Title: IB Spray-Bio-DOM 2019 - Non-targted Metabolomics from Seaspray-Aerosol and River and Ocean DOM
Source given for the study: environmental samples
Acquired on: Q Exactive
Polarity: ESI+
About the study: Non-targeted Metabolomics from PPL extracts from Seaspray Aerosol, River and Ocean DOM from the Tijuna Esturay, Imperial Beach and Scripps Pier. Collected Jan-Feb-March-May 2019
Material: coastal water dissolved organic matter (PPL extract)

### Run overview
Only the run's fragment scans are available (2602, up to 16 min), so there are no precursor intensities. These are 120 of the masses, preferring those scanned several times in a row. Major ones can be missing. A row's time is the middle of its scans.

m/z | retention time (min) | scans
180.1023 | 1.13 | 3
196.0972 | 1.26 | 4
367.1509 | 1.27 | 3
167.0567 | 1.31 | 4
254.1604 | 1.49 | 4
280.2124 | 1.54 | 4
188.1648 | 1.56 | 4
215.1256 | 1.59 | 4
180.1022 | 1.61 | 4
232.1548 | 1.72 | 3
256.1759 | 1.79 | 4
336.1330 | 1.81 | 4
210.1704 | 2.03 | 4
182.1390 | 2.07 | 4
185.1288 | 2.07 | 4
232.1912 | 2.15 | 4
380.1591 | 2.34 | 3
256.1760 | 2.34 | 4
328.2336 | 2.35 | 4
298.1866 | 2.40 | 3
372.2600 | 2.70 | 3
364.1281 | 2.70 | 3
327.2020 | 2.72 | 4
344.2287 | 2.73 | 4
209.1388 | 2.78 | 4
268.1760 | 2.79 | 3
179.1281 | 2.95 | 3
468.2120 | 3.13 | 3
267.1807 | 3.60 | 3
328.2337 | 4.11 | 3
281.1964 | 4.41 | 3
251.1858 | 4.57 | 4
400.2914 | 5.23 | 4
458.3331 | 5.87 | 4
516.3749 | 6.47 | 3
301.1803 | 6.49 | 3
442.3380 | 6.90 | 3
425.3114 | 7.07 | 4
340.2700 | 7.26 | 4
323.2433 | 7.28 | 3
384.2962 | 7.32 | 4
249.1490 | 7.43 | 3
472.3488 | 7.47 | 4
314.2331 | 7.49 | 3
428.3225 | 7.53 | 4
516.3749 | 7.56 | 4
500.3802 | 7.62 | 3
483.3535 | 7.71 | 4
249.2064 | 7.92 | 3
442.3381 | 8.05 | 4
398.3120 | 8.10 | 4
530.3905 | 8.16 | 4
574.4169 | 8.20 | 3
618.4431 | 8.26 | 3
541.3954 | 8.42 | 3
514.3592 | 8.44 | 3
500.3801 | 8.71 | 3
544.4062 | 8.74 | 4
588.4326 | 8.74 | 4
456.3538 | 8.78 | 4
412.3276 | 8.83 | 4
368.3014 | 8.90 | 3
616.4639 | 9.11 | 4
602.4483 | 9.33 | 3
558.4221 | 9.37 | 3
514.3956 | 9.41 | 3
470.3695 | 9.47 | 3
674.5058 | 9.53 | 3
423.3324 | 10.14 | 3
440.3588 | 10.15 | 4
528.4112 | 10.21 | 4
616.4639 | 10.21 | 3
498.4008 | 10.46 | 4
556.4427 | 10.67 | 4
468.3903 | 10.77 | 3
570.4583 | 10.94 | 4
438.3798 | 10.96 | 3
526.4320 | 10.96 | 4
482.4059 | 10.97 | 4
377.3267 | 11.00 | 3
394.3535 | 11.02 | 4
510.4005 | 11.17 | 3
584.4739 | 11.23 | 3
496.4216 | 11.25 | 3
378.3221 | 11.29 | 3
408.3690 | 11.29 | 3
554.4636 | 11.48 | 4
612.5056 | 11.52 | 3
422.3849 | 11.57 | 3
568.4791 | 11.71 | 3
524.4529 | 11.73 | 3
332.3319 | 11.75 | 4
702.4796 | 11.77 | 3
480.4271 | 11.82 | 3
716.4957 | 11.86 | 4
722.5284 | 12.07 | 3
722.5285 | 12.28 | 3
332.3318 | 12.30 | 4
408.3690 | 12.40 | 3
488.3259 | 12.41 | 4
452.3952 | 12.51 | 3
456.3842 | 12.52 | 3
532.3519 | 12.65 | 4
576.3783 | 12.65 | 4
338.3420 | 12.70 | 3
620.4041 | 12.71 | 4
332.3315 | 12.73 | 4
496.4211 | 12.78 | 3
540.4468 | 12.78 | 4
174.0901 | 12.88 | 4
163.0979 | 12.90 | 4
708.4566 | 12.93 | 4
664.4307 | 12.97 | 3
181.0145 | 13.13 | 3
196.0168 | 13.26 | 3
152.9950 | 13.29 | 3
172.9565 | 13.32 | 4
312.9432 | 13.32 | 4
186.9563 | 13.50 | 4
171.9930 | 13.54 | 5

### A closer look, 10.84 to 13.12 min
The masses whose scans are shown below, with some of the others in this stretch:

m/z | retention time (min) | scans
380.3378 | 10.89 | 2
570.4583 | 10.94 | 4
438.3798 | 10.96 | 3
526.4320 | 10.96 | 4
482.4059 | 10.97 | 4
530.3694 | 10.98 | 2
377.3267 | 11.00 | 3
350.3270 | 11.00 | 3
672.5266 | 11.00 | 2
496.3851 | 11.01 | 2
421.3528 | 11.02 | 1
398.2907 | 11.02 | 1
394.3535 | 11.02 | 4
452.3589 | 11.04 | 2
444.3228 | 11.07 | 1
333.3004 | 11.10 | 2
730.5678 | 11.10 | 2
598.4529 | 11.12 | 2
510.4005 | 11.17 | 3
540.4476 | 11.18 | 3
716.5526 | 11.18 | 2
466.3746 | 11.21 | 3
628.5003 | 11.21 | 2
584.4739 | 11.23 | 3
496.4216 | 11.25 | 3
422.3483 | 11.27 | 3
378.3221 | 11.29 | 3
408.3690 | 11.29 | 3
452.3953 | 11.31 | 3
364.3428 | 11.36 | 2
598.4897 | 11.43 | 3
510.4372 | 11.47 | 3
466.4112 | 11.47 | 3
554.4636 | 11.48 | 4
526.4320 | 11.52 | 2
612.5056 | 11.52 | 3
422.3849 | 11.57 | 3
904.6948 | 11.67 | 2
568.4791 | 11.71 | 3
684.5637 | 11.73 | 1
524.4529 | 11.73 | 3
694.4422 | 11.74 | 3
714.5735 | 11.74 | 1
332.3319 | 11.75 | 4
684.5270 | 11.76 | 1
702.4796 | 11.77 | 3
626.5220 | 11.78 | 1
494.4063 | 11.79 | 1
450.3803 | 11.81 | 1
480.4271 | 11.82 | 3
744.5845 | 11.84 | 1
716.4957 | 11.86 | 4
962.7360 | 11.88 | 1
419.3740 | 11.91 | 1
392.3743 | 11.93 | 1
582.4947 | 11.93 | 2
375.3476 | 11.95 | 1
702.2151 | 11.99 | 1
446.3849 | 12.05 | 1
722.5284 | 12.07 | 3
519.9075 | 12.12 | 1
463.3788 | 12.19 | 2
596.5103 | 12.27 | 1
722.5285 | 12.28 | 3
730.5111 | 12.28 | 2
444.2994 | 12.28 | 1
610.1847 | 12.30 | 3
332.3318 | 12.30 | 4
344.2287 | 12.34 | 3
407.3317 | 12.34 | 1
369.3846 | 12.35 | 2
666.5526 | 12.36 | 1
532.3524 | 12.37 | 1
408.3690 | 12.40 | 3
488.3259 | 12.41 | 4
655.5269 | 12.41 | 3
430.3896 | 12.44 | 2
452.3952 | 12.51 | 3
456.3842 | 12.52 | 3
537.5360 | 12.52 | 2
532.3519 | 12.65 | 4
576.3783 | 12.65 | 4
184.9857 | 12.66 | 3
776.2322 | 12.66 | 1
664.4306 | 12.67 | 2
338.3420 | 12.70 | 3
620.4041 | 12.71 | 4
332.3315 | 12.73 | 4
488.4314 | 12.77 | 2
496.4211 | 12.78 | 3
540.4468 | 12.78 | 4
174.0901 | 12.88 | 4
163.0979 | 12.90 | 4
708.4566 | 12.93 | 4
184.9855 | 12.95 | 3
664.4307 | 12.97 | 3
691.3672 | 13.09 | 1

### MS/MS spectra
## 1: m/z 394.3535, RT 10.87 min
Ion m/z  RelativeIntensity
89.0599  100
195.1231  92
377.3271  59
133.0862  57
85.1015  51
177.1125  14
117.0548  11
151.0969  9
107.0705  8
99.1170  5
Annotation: Likely formula C21H44O5 ([M+NH4]+, ion C21H48NO5+). Class: Organooxygen compounds.
Structure candidates for C21H44O5 [M+NH4]+, most likely first:
  39% 2-[2-[2-(2-tridecoxyethoxy)ethoxy]ethoxy]ethanol, CCCCCCCCCCCCCOCCOCCOCCOCCO
  11% 2-[2-[2-[2-(11-methyldodecoxy)ethoxy]ethoxy]ethoxy]ethanol, CC(C)CCCCCCCCCCOCCOCCOCCOCCO
  3% CCCCCCCCCC(C)CCOCCOCCOCCOCCO (in silico)
  47% not listed
Peak assignments:
  85.1015 C6H13+
  99.1170 C7H15+
  107.0705 C4H11O3+
  117.0548 C5H9O3+
  151.0969 C6H15O4+
  195.1231 C8H19O5+ (C13H29N lost)
  377.3271 C21H45O5+ (NH3 lost)

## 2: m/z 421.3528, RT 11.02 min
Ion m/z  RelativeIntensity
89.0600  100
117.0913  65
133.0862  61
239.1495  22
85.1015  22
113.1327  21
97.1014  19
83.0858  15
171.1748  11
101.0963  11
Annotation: Likely formula C23H48O6 ([M+H]+, ion C23H49O6+).
Peak assignments:
  83.0858 C6H11+
  85.1015 C6H13+
  97.1014 C7H13+
  101.0963 C6H13O+
  113.1327 C8H17+
  117.0913 C6H13O2+
  171.1748 C11H23O+
  239.1495 C10H23O6+ (C13H26 lost)

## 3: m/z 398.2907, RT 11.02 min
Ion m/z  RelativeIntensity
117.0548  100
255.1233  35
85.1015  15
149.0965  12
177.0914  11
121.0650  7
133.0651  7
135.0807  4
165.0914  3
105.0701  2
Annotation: Composition C22H40NO5+; not identified further. Class: Phenol ethers.
Peak assignments:
  85.1015 C6H13+
  117.0548 C5H9O3+
  121.0650 C8H9O+
  133.0651 C9H9O+
  149.0965 C10H13O+
  177.0914 C11H13O2+
  255.1233 C13H19O5+ (C9H21N lost)

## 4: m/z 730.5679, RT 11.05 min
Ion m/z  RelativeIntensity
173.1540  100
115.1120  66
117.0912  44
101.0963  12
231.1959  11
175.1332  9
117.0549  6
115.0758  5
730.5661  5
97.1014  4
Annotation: Likely formula C37H76O12 ([M+NH4]+, ion C37H80NO12+).
Structure candidates for C37H76O12 [M+NH4]+, most likely first:
  38% CCCCOCC(C)OCC(C)OCC(C)OCC(C)OCC(C)OCC(C)OCC(C)OCC(C)OCC(C)OCC(C)OCC(C)O
  13% CCCCOC(C)COC(C)COC(C)COC(C)COC(C)COC(C)COC(C)COC(C)COC(C)COC(C)COC(C)CO
  3% CCCCOCCCOCCCOCCCOCCCOCCCOCCCOCCCOCCCOCCCOCCCOCCCO
  46% not listed
Peak assignments:
  97.1014 C7H13+
  101.0963 C6H13O+
  115.0758 C6H11O2+
  115.1120 C7H15O+
  117.0549 C5H9O3+
  117.0912 C6H13O2+
  173.1540 C10H21O2+
  175.1332 C9H19O3+
  231.1959 C13H27O3+
  730.5661 C37H80NO12+ precursor

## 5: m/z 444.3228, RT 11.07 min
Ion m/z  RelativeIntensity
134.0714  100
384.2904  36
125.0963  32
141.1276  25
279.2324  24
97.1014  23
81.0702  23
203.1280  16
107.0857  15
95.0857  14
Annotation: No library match. Formula candidates: C26H42N3O3+ 0.74. The first would be C26H41N3O3 as [M+H]+. Assuming C26H42N3O3+: assigned product ions: 384.2904 C25H38NO2+, 279.2324 C18H31O2+, 141.1276 C9H17O+, 134.0714 C7H8N3+, 125.0963 C8H13O+, 107.0857 C8H11+, 97.1014 C7H13+, 95.0857 C7H11+, 81.0702 C6H9+.

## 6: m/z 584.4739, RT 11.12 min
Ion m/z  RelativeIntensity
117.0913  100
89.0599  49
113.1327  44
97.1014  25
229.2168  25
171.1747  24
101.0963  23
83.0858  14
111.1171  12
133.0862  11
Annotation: Likely formula C30H62O9 ([M+NH4]+, ion C30H66NO9+). Class: Organooxygen compounds.
Structure candidates for C30H62O9 [M+NH4]+, most likely first:
  14% CCCCCCCCOCC(C)OCC(C)OCC(C)OCC(C)OCC(C)OCC(C)OCCOCCO (in silico)
  86% not listed
Peak assignments:
  83.0858 C6H11+
  89.0599 C4H9O2+
  97.1014 C7H13+
  101.0963 C6H13O+
  111.1171 C8H15+
  113.1327 C8H17+
  117.0913 C6H13O2+
  171.1747 C11H23O+
  229.2168 C14H29O2+

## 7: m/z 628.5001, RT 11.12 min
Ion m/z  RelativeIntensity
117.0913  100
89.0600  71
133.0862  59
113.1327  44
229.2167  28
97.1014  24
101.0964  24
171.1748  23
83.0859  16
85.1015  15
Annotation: Likely formula C32H66O10 ([M+NH4]+, ion C32H70NO10+).
Structure candidates for C32H66O10 [M+NH4]+, most likely first:
  21% CCCCCCCCOCC(C)OCC(C)OCC(C)OCC(C)OCC(C)OCC(C)OCCOCCOCCO (in silico)
  79% not listed
Peak assignments:
  83.0859 C6H11+
  85.1015 C6H13+
  89.0600 C4H9O2+
  97.1014 C7H13+
  101.0964 C6H13O+
  113.1327 C8H17+
  117.0913 C6H13O2+
  171.1748 C11H23O+
  229.2167 C14H29O2+

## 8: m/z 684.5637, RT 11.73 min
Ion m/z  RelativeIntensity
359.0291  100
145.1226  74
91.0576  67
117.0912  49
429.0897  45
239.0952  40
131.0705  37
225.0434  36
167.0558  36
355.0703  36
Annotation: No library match. Formula: undetermined. Small ions: 145.1226 C8H17O2+, 131.0705 C6H11O3+, 117.0912 C6H13O2+.

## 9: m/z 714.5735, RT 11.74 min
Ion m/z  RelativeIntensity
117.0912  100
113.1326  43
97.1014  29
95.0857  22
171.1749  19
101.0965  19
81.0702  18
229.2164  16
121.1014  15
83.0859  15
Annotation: Likely formula C37H76O11 ([M+NH4]+, ion C37H80NO11+). Class: Organooxygen compounds.
Peak assignments:
  81.0702 C6H9+
  83.0859 C6H11+
  95.0857 C7H11+
  97.1014 C7H13+
  101.0965 C6H13O+
  113.1326 C8H17+
  117.0912 C6H13O2+
  121.1014 C9H13+
  171.1749 C11H23O+
  229.2164 C14H29O2+

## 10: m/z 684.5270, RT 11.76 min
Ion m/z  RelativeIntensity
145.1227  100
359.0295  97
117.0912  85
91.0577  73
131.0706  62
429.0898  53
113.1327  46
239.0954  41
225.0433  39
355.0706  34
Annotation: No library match. Formula: undetermined. Small ions: 145.1227 C8H17O2+, 131.0706 C6H11O3+, 117.0912 C6H13O2+, 113.1327 C8H17+.

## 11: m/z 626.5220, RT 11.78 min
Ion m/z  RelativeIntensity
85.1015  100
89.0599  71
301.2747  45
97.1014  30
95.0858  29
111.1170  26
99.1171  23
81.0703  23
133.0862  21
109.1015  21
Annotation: Likely formula C33H68O9 ([M+NH4]+, ion C33H72NO9+).
Structure candidates for C33H68O9 [M+NH4]+, most likely first:
  14% CCCCCCCCCCCCOCC(C)OCC(C)OCC(C)OCC(C)OCC(C)OCCOCCOCCO
  86% not listed
Peak assignments:
  81.0703 C6H9+
  85.1015 C6H13+
  95.0858 C7H11+
  97.1014 C7H13+
  99.1171 C7H15+
  109.1015 C8H13+
  111.1170 C8H15+
  301.2747 C18H37O3+

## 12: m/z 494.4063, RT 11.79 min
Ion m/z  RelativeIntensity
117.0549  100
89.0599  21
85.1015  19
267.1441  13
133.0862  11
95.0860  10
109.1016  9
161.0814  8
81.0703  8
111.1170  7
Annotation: [M+NH4]+ of C26H52O7; a weak lead is CCCCCCCCCCCCCCCOCCOCCOCCOCCOCC(=O)OC or something close to it. Class: Carboxylic acids and derivatives.
Peak assignments:
  81.0703 C6H9+
  85.1015 C6H13+
  95.0860 C7H11+
  109.1016 C8H13+
  111.1170 C8H15+
  117.0549 C5H9O3+
  161.0814 C7H13O4+
  267.1441 C11H23O7+

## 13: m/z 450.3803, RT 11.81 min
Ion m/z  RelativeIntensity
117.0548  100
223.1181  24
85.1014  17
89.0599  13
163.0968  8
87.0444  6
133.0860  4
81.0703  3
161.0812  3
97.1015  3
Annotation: [M+NH4]+ of C24H48O6; a weak lead is methyl 2-[2-[2-(2-pentadecoxyethoxy)ethoxy]ethoxy]acetate, CCCCCCCCCCCCCCCOCCOCCOCCOCC(=O)OC or something close to it. This scan alone may not settle the call.
Peak assignments:
  85.1014 C6H13+
  87.0444 C4H7O2+
  117.0548 C5H9O3+
  163.0968 C7H15O4+
  223.1181 C9H19O6+

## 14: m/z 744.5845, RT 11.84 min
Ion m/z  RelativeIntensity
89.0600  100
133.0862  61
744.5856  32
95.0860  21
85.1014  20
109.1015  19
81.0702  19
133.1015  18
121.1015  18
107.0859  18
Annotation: [M+NH4]+ of C38H78O12; a weak lead is CCCCCCCCCCCCCCCCOCCOCCOCCOCCOCCOCCOCCOCCOCCOCCOCCO or something close to it. This scan alone may not settle the call.
Peak assignments:
  81.0702 C6H9+
  85.1014 C6H13+
  89.0600 C4H9O2+
  95.0860 C7H11+
  107.0859 C8H11+
  109.1015 C8H13+
  121.1015 C9H13+
  744.5856 C38H82NO12+ precursor

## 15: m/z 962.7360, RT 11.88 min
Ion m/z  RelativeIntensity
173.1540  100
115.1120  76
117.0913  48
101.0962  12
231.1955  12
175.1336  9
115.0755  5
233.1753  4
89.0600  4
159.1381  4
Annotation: Best ion formula, uncertain: C49H104NO16+.
Structure candidates for C49H100O16 [M+NH4]+, most likely first:
  13% CCCCOCC(C)OCC(C)OCC(C)OCC(C)OCC(C)OCC(C)OCC(C)OCC(C)OCC(C)OCC(C)OCC(C)OCC(C)OCC(C)OCC(C)OCC(C)O (in silico)
  87% not listed
Peak assignments:
  89.0600 C4H9O2+
  101.0962 C6H13O+
  115.0755 C6H11O2+
  115.1120 C7H15O+
  117.0913 C6H13O2+
  159.1381 C9H19O2+
  173.1540 C10H21O2+
  175.1336 C9H19O3+
  231.1955 C13H27O3+
  233.1753 C12H25O4+

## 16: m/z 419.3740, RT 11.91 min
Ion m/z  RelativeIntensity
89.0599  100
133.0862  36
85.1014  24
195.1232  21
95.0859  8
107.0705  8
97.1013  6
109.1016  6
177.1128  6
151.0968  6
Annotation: [M+H]+ of C24H50O5; probably 2-[2-[2-(2-hexadecoxyethoxy)ethoxy]ethoxy]ethanol, CCCCCCCCCCCCCCCCOCCOCCOCCOCCO or a near isomer. Class: Organooxygen compounds.
Peak assignments:
  85.1014 C6H13+
  95.0859 C7H11+
  97.1013 C7H13+
  107.0705 C4H11O3+
  109.1016 C8H13+
  151.0968 C6H15O4+
  195.1232 C8H19O5+

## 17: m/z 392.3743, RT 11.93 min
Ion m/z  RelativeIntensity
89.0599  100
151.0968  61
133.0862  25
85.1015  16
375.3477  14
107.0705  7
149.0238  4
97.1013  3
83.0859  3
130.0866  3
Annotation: [M+NH4]+ of C22H46O4; probably 2-[2-(2-hexadecoxyethoxy)ethoxy]ethanol, CCCCCCCCCCCCCCCCOCCOCCOCCO or a near isomer.
Peak assignments:
  85.1015 C6H13+
  107.0705 C4H11O3+
  151.0968 C6H15O4+
  375.3477 C22H47O4+ (NH3 lost)

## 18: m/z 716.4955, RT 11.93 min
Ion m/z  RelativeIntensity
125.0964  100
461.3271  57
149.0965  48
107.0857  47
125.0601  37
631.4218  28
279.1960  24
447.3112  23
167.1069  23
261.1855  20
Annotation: [M+NH4]+ of C38H66O11; a weak lead is CCC1(C2OC(C3OC(CO)(OC)C(C)CC3C)CC2C)CCC(C2(C)CCC3(CC(O)C(C)C(C(C)C(OC)C(C)C(=O)OC)O3)O2)O1 or something close to it.
Structure candidates for C38H66O11 [M+NH4]+, most likely first:
  12% CCC1(C2OC(C3OC(CO)(OC)C(C)CC3C)CC2C)CCC(C2(C)CCC3(CC(O)C(C)C(C(C)C(OC)C(C)C(=O)OC)O3)O2)O1
  3% CCOC(=O)C(C)C(OC)C(C)C1OC2(CCC(C)(C3CCC(CC)(C4OC(C5OC(O)(CO)C(C)CC5C)CC4C)O3)O2)CC(O)C1C (in silico)
  85% not listed
Peak assignments:
  107.0857 C8H11+
  125.0601 C7H9O2+
  125.0964 C8H13O+
  149.0965 C10H13O+
  167.1069 C10H15O2+
  261.1855 C17H25O2+
  279.1960 C17H27O3+
  631.4218 C37H59O8+

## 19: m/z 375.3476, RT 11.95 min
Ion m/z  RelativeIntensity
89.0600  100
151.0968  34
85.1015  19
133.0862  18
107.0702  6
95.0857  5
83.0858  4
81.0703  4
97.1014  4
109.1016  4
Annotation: Comes out with scan 17, and together they fit one molecule, C22H46O4, as [M+NH4]+ there and [M+H]+ here. [M+H]+ of C22H46O4; a weak lead is 2-[2-(2-hexadecoxyethoxy)ethoxy]ethanol, CCCCCCCCCCCCCCCCOCCOCCOCCO or something close to it. Class: Organooxygen compounds.
Peak assignments:
  81.0703 C6H9+
  83.0858 C6H11+
  85.1015 C6H13+
  95.0857 C7H11+
  97.1014 C7H13+
  107.0702 C4H11O3+
  151.0968 C6H15O4+

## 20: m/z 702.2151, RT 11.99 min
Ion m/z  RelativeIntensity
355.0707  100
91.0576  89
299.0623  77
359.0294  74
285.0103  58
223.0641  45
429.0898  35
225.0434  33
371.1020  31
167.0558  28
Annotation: Likely siloxane background ion.

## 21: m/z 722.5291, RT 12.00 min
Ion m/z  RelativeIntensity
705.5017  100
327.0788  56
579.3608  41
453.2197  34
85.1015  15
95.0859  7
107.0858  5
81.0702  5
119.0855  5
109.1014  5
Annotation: Best ion formula, uncertain: C45H73NO4P+.
Structure candidates for C45H69O4P [M+NH4]+, most likely first:
  20% tris(4-nonylphenyl) phosphate, CCCCCCCCCc1ccc(OP(=O)(Oc2ccc(CCCCCCCCC)cc2)Oc2ccc(CCCCCCCCC)cc2)cc1
  5% tris(2-nonylphenyl) phosphate, CCCCCCCCCc1ccccc1OP(=O)(Oc1ccccc1CCCCCCCCC)Oc1ccccc1CCCCCCCCC
  3% (3-nonylphenyl) bis(4-nonylphenyl) phosphate, CCCCCCCCCc1ccc(OP(=O)(Oc2ccc(CCCCCCCCC)cc2)Oc2cccc(CCCCCCCCC)c2)cc1
  3% CC(C)CCCCCCc1ccc(OP(=O)(Oc2ccc(CCCCCCC(C)C)cc2)Oc2ccc(CCCCCCC(C)C)cc2)cc1 (in silico)
  69% not listed
Peak assignments:
  81.0702 C6H9+
  85.1015 C6H13+
  95.0859 C7H11+
  107.0858 C8H11+
  109.1014 C8H13+
  119.0855 C9H11+
  327.0788 C18H16O4P+
  453.2197 C27H34O4P+
  579.3608 C36H52O4P+ (C9H21N lost)
  705.5017 C45H70O4P+ (NH3 lost)

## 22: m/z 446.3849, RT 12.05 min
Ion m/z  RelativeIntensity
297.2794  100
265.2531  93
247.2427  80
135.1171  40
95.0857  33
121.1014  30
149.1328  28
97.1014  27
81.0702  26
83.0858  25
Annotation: Best ion formula, uncertain: C25H52NO5+. Another ion of the same compound would help confirm this.
Peak assignments:
  81.0702 C6H9+
  83.0858 C6H11+
  95.0857 C7H11+
  97.1014 C7H13+
  121.1014 C9H13+
  135.1171 C10H15+
  149.1328 C11H17+
  297.2794 C19H37O2+ (C6H15NO3 lost)

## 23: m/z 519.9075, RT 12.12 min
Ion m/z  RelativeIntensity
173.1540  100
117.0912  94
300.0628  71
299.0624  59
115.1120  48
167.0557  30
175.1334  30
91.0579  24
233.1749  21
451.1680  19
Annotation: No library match. Formula: undetermined. Small ions: 173.1540 C10H21O2+, 117.0912 C6H13O2+, 115.1120 C7H15O+.

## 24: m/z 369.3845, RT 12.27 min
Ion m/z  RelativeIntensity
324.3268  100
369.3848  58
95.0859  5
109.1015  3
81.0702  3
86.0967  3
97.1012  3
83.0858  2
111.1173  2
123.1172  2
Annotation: [M+H]+ of C23H48N2O; probably Stearamidopropyl dimethylamine, CCCCCCCCCCCCCCCCCC(=O)NCCCN(C)C or a near isomer. Class: Fatty Acyls.
Peak assignments:
  95.0859 C7H11+
  324.3268 C21H42NO+ (C2H7N lost)
  369.3848 C23H49N2O+ precursor

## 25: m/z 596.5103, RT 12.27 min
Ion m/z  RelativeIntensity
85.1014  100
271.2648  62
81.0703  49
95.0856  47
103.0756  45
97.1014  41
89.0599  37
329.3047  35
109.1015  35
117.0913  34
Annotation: Best ion formula, uncertain: C32H70NO8+. The call may need more than this one scan.
Structure candidates for C32H66O8 [M+NH4]+, most likely first:
  35% CCCCCCCCCCCCCCCCCCOCCOCCOCCOCCOCCOCCOCCO
  65% not listed
Peak assignments:
  81.0703 C6H9+
  85.1014 C6H13+
  95.0856 C7H11+
  97.1014 C7H13+
  103.0756 C5H11O2+
  109.1015 C8H13+
  117.0913 C6H13O2+

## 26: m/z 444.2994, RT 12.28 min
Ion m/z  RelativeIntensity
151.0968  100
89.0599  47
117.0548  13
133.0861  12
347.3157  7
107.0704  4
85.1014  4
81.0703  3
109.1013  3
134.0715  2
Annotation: [M+NH4]+ of C20H42O7S; a weak lead is 2-[2-(2-tetradecoxyethoxy)ethoxy]ethyl hydrogen sulfate, CCCCCCCCCCCCCCOCCOCCOCCOS(=O)(=O)O or something close to it.
Peak assignments:
  85.1014 C6H13+
  89.0599 C4H9O2+
  107.0704 C4H11O3+
  117.0548 C5H9O3+
  151.0968 C6H15O4+
  347.3157 C20H43O4+ (H3NO3S lost)

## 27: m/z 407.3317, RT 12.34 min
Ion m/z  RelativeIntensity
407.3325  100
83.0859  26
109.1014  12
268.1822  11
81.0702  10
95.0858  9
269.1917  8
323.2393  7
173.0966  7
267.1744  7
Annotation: Likely formula C29H42O ([M+H]+, ion C29H43O+). Class: Steroids and steroid derivatives.
Structure candidates for C29H42O [M+H]+, most likely first:
  32% CCC(C=CC(C)C1CCC2C3=C(CCC21C)C1(C)CCC(=O)C=C1C=C3)C(C)C
  68% not listed
Peak assignments:
  81.0702 C6H9+
  83.0859 C6H11+
  95.0858 C7H11+
  109.1014 C8H13+
  173.0966 C12H13O+
  267.1744 C19H23O+ (C10H20 lost)
  268.1822 C19H24O+•
  407.3325 C29H43O+ precursor

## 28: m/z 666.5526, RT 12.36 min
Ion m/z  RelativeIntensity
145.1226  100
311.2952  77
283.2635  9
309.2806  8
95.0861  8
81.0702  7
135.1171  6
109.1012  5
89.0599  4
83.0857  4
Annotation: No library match. Formula candidates: C36H76NO9+ 0.80. The first would be C36H72O9 as [M+NH4]+. Assuming C36H76NO9+: fragments: 311.2952 C20H39O2+, 283.2635 C18H35O2+, 145.1226 C8H17O2+, 135.1171 C10H15+, 109.1012 C8H13+, 95.0861 C7H11+, 81.0702 C6H9+.

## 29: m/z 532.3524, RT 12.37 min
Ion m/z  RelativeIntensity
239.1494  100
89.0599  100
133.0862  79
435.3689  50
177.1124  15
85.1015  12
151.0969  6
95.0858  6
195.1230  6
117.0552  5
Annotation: [M+NH4]+ of C24H50O9S; a weak lead is CCCCCCCCCCCCCCOCCOCCOCCOCCOCCOS(=O)(=O)O or something close to it. Class: Organic sulfuric acids and derivatives.
Peak assignments:
  85.1015 C6H13+
  89.0599 C4H9O2+
  95.0858 C7H11+
  117.0552 C5H9O3+
  151.0969 C6H15O4+
  177.1124 C8H17O4+
  195.1230 C8H19O5+
  239.1494 C10H23O6+
  435.3689 C24H51O6+ (H3NO3S lost)

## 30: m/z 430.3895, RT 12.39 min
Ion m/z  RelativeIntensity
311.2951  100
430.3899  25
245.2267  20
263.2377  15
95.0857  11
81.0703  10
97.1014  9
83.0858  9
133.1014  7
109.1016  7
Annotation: Composition C25H52NO4+; not identified further. This scan alone may not settle the call.
Peak assignments:
  81.0703 C6H9+
  83.0858 C6H11+
  95.0857 C7H11+
  97.1014 C7H13+
  109.1016 C8H13+
  311.2951 C20H39O2+ (C5H13NO2 lost)
  430.3899 C25H52NO4+ precursor

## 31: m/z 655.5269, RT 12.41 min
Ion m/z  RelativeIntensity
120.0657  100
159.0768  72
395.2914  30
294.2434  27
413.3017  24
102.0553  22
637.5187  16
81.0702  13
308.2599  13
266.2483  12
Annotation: [M+H]+ of C37H70N2O7; a weak lead is CCCC(C)CCCCCCCCCC(CC(=O)NCC(=O)NC(CO)C(=O)O)OC(=O)CCCCCCCCCCCC(C)C or something close to it.
Peak assignments:
  81.0702 C6H9+
  102.0553 C4H8NO2+
  120.0657 C4H10NO3+
  159.0768 C6H11N2O3+
  266.2483 C17H32NO+
  294.2434 C18H32NO2+
  308.2599 C19H34NO2+
  395.2914 C22H39N2O4+
  413.3017 C22H41N2O5+

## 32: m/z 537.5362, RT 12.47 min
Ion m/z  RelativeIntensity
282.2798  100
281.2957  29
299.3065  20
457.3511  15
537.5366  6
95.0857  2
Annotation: [M+H]+ of C34H68N2O2; probably N-[2-(hexadecanoylamino)ethyl]hexadecanamide, CCCCCCCCCCCCCCCC(=O)NCCNC(=O)CCCCCCCCCCCCCCC or a near isomer.
Peak assignments:
  281.2957 C18H37N2+
  282.2798 C18H36NO+
  299.3065 C18H39N2O+
  537.5366 C34H69N2O2+ precursor

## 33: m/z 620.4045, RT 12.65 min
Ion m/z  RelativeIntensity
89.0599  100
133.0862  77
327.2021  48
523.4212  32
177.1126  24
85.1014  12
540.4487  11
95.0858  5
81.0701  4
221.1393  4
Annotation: [M+NH4]+ of C28H58O11S; probably CCCCCCCCCCCCCCOCCOCCOCCOCCOCCOCCOCCOS(=O)(=O)O or a near isomer. Class: Organic sulfuric acids and derivatives.
Peak assignments:
  81.0701 C6H9+
  85.1014 C6H13+
  89.0599 C4H9O2+
  95.0858 C7H11+
  177.1126 C8H17O4+
  221.1393 C10H21O5+
  327.2021 C14H31O8+
  523.4212 C28H59O8+ (H3NO3S lost)

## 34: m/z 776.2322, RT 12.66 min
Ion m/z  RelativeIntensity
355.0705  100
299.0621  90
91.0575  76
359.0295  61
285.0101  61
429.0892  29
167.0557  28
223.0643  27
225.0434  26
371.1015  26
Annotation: Likely siloxane background ion.

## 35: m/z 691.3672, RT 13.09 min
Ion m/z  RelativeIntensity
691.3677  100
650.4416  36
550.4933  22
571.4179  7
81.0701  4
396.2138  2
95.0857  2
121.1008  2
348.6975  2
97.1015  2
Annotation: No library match. Formula: undetermined. Small ions: 95.0857 C7H11+, 81.0701 C6H9+.

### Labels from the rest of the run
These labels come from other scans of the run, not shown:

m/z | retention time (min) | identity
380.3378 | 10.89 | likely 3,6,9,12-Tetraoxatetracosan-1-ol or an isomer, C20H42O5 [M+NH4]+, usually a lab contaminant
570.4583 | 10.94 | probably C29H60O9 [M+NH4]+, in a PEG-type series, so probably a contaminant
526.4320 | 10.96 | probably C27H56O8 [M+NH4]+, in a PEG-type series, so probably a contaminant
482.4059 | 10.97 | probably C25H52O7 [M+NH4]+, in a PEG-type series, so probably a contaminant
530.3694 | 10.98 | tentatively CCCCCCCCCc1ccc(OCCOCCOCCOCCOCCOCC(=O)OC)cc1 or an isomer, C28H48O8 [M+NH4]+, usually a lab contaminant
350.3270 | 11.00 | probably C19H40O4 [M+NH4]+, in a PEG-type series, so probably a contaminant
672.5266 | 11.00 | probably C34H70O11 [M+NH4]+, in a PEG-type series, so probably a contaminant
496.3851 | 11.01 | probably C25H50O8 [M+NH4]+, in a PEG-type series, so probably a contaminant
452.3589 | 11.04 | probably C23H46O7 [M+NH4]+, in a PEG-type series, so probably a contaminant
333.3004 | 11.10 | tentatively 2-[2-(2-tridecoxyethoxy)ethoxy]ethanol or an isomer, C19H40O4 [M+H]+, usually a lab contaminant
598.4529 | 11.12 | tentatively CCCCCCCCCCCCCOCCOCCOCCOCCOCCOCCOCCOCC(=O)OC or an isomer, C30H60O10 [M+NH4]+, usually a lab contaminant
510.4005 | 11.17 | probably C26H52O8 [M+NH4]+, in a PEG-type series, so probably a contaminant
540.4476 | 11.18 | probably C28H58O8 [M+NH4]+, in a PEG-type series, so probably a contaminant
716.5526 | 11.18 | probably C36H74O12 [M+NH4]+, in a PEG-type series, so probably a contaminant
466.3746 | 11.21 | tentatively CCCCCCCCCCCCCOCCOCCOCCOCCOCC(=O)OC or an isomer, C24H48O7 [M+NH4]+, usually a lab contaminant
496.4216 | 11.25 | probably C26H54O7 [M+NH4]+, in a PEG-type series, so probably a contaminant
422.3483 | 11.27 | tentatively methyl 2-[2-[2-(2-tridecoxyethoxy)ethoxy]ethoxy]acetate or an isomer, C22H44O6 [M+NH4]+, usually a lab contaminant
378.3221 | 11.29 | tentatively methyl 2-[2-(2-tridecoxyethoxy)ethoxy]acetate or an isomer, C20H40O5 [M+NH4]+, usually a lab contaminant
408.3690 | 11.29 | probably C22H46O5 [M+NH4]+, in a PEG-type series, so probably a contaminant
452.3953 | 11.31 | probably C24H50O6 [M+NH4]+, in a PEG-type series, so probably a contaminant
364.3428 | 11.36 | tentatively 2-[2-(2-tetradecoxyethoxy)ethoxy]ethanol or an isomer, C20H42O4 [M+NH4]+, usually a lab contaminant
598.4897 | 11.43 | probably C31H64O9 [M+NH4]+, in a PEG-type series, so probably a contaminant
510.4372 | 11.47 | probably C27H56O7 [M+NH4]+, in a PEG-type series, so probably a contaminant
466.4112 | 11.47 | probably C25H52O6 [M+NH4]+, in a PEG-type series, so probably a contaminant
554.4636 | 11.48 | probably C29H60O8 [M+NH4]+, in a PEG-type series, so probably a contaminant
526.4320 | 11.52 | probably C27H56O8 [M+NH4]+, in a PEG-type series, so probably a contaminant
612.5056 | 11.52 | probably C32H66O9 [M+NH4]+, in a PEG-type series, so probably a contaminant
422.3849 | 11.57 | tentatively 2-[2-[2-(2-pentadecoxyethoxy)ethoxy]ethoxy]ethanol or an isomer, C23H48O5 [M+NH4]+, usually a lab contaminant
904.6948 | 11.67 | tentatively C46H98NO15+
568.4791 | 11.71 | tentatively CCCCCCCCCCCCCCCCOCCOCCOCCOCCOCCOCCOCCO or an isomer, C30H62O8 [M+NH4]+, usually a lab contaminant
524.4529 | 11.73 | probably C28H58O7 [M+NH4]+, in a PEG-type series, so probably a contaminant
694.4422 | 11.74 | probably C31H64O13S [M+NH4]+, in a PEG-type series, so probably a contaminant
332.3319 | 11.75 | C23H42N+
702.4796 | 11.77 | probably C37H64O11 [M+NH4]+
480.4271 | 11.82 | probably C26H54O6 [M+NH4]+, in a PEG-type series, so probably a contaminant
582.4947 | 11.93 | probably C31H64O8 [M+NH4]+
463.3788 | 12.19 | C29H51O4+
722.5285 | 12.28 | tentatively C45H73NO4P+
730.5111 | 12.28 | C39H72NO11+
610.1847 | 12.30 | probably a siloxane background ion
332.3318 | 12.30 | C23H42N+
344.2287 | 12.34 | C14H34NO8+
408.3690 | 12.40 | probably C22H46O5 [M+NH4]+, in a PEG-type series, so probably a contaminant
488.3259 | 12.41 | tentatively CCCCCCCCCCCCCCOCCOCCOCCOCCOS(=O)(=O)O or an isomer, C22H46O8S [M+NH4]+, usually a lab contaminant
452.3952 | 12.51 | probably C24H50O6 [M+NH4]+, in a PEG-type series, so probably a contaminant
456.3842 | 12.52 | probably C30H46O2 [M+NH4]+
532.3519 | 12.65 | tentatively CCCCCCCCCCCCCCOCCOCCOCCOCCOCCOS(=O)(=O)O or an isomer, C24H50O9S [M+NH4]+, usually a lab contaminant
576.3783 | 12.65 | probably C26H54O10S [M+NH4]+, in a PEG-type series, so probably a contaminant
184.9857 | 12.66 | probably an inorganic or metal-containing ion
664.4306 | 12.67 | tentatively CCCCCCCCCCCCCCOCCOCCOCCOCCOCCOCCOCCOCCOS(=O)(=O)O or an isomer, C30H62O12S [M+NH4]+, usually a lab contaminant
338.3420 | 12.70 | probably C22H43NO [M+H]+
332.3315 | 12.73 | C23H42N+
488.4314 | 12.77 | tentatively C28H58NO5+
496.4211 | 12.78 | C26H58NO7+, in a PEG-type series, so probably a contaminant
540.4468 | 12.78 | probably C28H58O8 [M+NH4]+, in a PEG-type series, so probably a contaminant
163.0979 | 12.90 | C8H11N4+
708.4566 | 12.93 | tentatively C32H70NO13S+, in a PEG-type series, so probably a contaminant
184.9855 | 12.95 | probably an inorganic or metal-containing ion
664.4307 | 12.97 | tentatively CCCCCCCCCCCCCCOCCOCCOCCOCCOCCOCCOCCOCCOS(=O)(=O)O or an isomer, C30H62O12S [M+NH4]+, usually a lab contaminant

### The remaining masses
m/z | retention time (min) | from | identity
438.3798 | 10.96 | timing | probably [M+NH4]+ of the molecule that gives 421.3528 (C23H48O6)
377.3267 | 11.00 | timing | probably [M+H]+ of the molecule that gives 394.3535 (C21H44O5), in a PEG-type series, so probably a contaminant
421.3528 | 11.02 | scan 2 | probably C23H48O6 [M+H]+
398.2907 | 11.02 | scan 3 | C22H40NO5+, in a PEG-type series, so probably a contaminant
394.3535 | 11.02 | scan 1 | probably C21H44O5 [M+NH4]+, in a PEG-type series, so probably a contaminant
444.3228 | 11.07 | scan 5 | not assigned
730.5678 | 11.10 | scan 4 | probably C37H76O12 [M+NH4]+, in a PEG-type series, so probably a contaminant
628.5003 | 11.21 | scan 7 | probably C32H66O10 [M+NH4]+, in a PEG-type series, so probably a contaminant
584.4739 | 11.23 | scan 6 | probably C30H62O9 [M+NH4]+, in a PEG-type series, so probably a contaminant
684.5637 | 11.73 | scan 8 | not assigned
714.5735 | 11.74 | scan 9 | probably C37H76O11 [M+NH4]+
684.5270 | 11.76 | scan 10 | not assigned
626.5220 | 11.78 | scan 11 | probably C33H68O9 [M+NH4]+
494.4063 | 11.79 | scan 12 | tentatively CCCCCCCCCCCCCCCOCCOCCOCCOCCOCC(=O)OC or an isomer, C26H52O7 [M+NH4]+, usually a lab contaminant
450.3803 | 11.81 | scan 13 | tentatively methyl 2-[2-[2-(2-pentadecoxyethoxy)ethoxy]ethoxy]acetate or an isomer, C24H48O6 [M+NH4]+, usually a lab contaminant
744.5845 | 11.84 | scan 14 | tentatively CCCCCCCCCCCCCCCCOCCOCCOCCOCCOCCOCCOCCOCCOCCOCCOCCO or an isomer, C38H78O12 [M+NH4]+, usually a lab contaminant
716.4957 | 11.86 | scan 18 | tentatively CCC1(C2OC(C3OC(CO)(OC)C(C)CC3C)CC2C)CCC(C2(C)CCC3(CC(O)C(C)C(C(C)C(OC)C(C)C(=O)OC)O3)O2)O1 or an isomer, C38H66O11 [M+NH4]+
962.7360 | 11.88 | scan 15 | tentatively C49H104NO16+
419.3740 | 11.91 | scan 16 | likely 2-[2-[2-(2-hexadecoxyethoxy)ethoxy]ethoxy]ethanol or an isomer, C24H50O5 [M+H]+, usually a lab contaminant
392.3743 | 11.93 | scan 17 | likely 2-[2-(2-hexadecoxyethoxy)ethoxy]ethanol or an isomer, C22H46O4 [M+NH4]+, usually a lab contaminant
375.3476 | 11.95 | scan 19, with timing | probably [M+H]+ of the molecule that gives 392.3743 (likely 2-[2-(2-hexadecoxyethoxy)ethoxy]ethanol or an isomer), usually a lab contaminant
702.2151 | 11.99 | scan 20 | probably a siloxane background ion
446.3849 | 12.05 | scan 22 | tentatively C25H52NO5+
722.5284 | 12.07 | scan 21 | tentatively C45H73NO4P+
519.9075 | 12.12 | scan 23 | not assigned
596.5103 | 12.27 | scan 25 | tentatively C32H70NO8+, in a PEG-type series, so probably a contaminant
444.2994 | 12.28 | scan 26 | tentatively 2-[2-(2-tetradecoxyethoxy)ethoxy]ethyl hydrogen sulfate or an isomer, C20H42O7S [M+NH4]+, usually a lab contaminant
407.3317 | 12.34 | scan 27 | probably C29H42O [M+H]+
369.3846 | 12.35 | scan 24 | likely Stearamidopropyl dimethylamine or an isomer, C23H48N2O [M+H]+, usually a lab contaminant
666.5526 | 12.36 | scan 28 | not assigned
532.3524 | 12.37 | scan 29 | tentatively CCCCCCCCCCCCCCOCCOCCOCCOCCOCCOS(=O)(=O)O or an isomer, C24H50O9S [M+NH4]+, usually a lab contaminant
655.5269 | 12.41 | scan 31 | tentatively CCCC(C)CCCCCCCCCC(CC(=O)NCC(=O)NC(CO)C(=O)O)OC(=O)CCCCCCCCCCCC(C)C or an isomer, C37H70N2O7 [M+H]+
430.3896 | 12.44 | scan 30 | probably C25H52NO4+
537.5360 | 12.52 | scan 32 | likely N-[2-(hexadecanoylamino)ethyl]hexadecanamide or an isomer, C34H68N2O2 [M+H]+, usually a lab contaminant
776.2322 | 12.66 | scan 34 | probably a siloxane background ion
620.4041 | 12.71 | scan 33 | likely CCCCCCCCCCCCCCOCCOCCOCCOCCOCCOCCOCCOS(=O)(=O)O or an isomer, C28H58O11S [M+NH4]+, usually a lab contaminant
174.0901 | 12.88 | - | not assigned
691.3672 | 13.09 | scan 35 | not assigned

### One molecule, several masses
- At 11.02 min, 2 masses probably come from one molecule, C23H48O6: 421.3528 [M+H]+ and 438.3798 [M+NH4]+.
- At 11.02 min, 2 masses probably come from one molecule, C21H44O5, in a PEG-type series, so probably a contaminant: 394.3535 [M+NH4]+ and 377.3267 [M+H]+.
- At 11.93 min, 2 masses probably come from one molecule, likely 2-[2-(2-hexadecoxyethoxy)ethoxy]ethanol or an isomer (C22H46O4), usually a lab contaminant: 392.3743 [M+NH4]+ and 375.3476 [M+H]+.